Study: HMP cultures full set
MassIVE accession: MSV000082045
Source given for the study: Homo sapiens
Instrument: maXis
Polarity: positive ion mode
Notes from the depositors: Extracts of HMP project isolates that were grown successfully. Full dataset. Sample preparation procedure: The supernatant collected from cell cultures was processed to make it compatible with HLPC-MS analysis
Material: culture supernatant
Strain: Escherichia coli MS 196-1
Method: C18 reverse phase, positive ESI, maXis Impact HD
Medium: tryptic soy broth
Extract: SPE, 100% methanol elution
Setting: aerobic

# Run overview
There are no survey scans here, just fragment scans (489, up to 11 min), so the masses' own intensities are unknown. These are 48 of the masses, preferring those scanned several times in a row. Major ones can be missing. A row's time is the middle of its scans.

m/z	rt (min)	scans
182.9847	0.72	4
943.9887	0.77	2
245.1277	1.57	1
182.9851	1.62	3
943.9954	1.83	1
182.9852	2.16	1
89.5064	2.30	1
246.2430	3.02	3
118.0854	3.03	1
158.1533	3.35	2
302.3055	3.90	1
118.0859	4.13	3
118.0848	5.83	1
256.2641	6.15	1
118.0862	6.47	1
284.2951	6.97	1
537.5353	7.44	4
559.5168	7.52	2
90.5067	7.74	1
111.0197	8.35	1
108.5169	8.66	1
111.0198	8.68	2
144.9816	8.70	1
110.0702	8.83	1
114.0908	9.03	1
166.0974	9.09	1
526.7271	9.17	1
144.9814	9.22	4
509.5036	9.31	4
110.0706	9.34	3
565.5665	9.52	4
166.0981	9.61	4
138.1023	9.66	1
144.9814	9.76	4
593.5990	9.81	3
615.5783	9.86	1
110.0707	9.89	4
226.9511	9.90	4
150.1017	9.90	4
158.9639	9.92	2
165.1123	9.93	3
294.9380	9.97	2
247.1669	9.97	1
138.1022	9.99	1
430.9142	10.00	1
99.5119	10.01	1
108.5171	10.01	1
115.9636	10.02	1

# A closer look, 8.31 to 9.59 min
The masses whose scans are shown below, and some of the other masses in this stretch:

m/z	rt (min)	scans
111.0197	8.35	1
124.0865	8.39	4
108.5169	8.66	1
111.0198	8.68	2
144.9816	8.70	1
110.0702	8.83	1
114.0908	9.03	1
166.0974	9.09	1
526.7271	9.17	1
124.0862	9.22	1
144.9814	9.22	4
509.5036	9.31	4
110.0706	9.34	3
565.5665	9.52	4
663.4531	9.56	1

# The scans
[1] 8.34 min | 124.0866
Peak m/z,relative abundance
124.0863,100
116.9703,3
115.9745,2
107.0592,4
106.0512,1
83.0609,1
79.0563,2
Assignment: C6H10N3+; most likely C6H9N3 as [M+H]+. No structure assigned. Confidence 0.94.
Candidates for C6H9N3 [M+H]+, with the chance of each:
- benzene-1,2,4-triamine, Nc1ccc(N)c(N)c1 (0.16)
- benzene-1,3,5-triamine, Nc1cc(N)cc(N)c1 (0.13)
- 5-methyl-2-methylidene-1H-pyrimidin-4-amine, C=C1N=C(N)C(C)=CN1 (0.03)
- not listed (0.68)
Peaks:
- 83.0609 C4H7N2+ loss of C2H3N
- 106.0512 C6H6N2+•
- 107.0592 C6H7N2+ loss of NH3
- 124.0863 C6H10N3+ precursor

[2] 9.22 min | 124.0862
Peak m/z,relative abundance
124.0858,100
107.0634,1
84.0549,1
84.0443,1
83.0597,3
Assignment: Composition C6H10N3+; not identified further. Confidence 0.92.
Peaks:
- 83.0597 C4H7N2+ loss of C2H3N
- 84.0549 C3H6N3+ loss of C3H4
- 124.0858 C6H10N3+ precursor

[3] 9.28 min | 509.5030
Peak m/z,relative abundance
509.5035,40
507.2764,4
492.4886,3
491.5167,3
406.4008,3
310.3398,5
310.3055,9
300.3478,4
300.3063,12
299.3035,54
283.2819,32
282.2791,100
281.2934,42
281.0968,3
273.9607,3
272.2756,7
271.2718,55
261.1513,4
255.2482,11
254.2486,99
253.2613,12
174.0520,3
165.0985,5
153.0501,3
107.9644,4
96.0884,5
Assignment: C32H65N2O2+; most likely C32H64N2O2 as [M+H]+. No structure assigned. Confidence 0.92.
Candidates for C32H64N2O2 [M+H]+, with the chance of each:
- N-[2-(tetradecanoylamino)ethyl]hexadecanamide, CCCCCCCCCCCCCCCC(=O)NCCNC(=O)CCCCCCCCCCCCC (0.50)
- not listed (0.50)
Peaks:
- 253.2613 C16H33N2+
- 254.2486 C16H32NO+
- 271.2718 C16H35N2O+
- 281.2934 C18H37N2+
- 282.2791 C18H36NO+
- 299.3035 C18H39N2O+
- 509.5035 C32H65N2O2+ precursor

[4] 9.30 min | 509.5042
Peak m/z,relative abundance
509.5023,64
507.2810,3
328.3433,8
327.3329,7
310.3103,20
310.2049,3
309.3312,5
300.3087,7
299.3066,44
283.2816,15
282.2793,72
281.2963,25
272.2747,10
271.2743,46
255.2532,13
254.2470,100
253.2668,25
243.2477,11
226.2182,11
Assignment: C32H65N2O2+; most likely C32H64N2O2 as [M+H]+. No structure assigned. Confidence 0.93. Class: Fatty Acyls.
Candidates for C32H64N2O2 [M+H]+, with the chance of each:
- N-[2-(tetradecanoylamino)ethyl]hexadecanamide, CCCCCCCCCCCCCCCC(=O)NCCNC(=O)CCCCCCCCCCCCC (0.50)
- not listed (0.50)
Peaks:
- 254.2470 C16H32NO+
- 271.2743 C16H35N2O+
- 281.2963 C18H37N2+
- 282.2793 C18H36NO+
- 299.3066 C18H39N2O+
- 310.3103 C20H40NO+ loss of C12H25NO
- 509.5023 C32H65N2O2+ precursor

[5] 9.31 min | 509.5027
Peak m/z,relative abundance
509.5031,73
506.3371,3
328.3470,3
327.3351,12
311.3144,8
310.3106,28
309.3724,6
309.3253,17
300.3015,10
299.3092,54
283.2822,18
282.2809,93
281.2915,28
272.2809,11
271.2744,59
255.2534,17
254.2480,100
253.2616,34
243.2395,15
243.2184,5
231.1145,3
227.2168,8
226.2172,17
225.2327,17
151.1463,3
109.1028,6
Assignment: C32H65N2O2+; most likely C32H64N2O2 as [M+H]+. No structure assigned. Confidence 0.94. Class: Fatty Acyls.
Candidates for C32H64N2O2 [M+H]+, with the chance of each:
- N-[2-(tetradecanoylamino)ethyl]hexadecanamide, CCCCCCCCCCCCCCCC(=O)NCCNC(=O)CCCCCCCCCCCCC (0.50)
- not listed (0.50)
Peaks:
- 225.2327 C14H29N2+
- 226.2172 C14H28NO+
- 253.2616 C16H33N2+
- 254.2480 C16H32NO+
- 271.2744 C16H35N2O+
- 309.3253 C20H41N2+
- 310.3106 C20H40NO+ loss of C12H25NO
- 327.3351 C20H43N2O+ loss of C12H22O
- 509.5031 C32H65N2O2+ precursor

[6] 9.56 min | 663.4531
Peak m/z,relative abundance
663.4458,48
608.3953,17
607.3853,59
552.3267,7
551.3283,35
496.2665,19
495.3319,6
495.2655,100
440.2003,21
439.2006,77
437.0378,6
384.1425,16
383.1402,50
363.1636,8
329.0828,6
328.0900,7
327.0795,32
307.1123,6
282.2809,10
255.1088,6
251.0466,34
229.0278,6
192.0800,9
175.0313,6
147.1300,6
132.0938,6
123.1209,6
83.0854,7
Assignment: Level 3: C42H63O4P | [M+H]+ | Tris(2,4-di-tert-butylphenyl)phosphate or isomer | CC(C)(C)c1ccc(OP(=O)(Oc2ccc(C(C)(C)C)cc2C(C)(C)C)Oc2ccc(C(C)(C)C)cc2C(C)(C)C)c(C(C)(C)C)c1. Compound class: Organic phosphoric acids and derivatives.
Peaks:
- 383.1402 C22H24O4P+
- 439.2006 C26H32O4P+
- 495.2655 C30H40O4P+ loss of C12H24
- 551.3283 C34H48O4P+ loss of C8H16
- 608.3953 C38H57O4P+•
- 663.4458 C42H64O4P+ precursor

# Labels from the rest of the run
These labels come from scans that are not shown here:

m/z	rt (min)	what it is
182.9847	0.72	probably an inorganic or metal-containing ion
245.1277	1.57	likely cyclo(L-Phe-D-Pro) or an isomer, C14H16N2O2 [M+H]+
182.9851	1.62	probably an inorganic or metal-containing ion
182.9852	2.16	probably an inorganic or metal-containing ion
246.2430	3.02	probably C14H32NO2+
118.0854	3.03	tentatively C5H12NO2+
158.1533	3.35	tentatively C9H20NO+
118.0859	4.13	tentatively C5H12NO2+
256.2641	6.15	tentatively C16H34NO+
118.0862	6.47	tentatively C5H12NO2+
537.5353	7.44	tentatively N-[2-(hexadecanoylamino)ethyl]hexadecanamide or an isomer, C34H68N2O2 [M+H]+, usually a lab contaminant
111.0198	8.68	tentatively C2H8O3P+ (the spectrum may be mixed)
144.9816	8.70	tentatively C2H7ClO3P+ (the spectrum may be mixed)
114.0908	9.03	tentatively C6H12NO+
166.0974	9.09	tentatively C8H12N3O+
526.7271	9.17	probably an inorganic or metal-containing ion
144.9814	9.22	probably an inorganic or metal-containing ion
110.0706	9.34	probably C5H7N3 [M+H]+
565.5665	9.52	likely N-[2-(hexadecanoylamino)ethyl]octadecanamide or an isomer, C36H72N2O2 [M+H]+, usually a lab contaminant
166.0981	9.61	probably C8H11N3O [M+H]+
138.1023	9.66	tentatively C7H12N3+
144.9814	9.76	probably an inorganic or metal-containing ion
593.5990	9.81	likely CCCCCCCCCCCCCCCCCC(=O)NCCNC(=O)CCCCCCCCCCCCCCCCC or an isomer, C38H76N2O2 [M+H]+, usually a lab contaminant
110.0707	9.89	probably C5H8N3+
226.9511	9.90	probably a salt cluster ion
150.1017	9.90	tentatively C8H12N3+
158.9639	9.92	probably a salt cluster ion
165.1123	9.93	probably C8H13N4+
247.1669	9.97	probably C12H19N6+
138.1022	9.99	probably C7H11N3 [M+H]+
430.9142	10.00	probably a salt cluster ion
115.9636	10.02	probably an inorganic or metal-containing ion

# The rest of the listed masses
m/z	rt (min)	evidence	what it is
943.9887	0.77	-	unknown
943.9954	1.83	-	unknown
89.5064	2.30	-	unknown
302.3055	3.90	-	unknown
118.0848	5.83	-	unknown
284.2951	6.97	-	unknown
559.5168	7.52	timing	probably [M+Na]+ of the molecule that gives 537.5353 (tentatively N-[2-(hexadecanoylamino)ethyl]hexadecanamide or an isomer), usually a lab contaminant
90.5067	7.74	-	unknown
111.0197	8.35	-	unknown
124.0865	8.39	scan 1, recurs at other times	probably C6H9N3 [M+H]+ (perhaps background, or a peak's tail)
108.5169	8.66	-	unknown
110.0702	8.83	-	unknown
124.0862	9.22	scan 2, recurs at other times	C6H10N3+ (perhaps background, or a peak's tail)
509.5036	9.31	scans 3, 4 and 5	probably C32H64N2O2 [M+H]+
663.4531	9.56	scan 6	tentatively Tris(2,4-di-tert-butylphenyl)phosphate or an isomer, C42H63O4P [M+H]+, usually a lab contaminant
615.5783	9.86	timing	probably [M+Na]+ of the molecule that gives 593.5990 (C38H76N2O2), usually a lab contaminant
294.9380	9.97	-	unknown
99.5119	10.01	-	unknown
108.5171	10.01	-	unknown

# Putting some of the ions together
- At 7.44 min, 2 masses probably come from one molecule, tentatively N-[2-(hexadecanoylamino)ethyl]hexadecanamide or an isomer (C34H68N2O2), usually a lab contaminant: 537.5353 [M+H]+ and 559.5168 [M+Na]+.
- At 9.81 min, 2 masses probably come from one molecule, likely CCCCCCCCCCCCCCCCCC(=O)NCCNC(=O)CCCCCCCCCCCCCCCCC or an isomer (C38H76N2O2), usually a lab contaminant: 593.5990 [M+H]+ and 615.5783 [M+Na]+.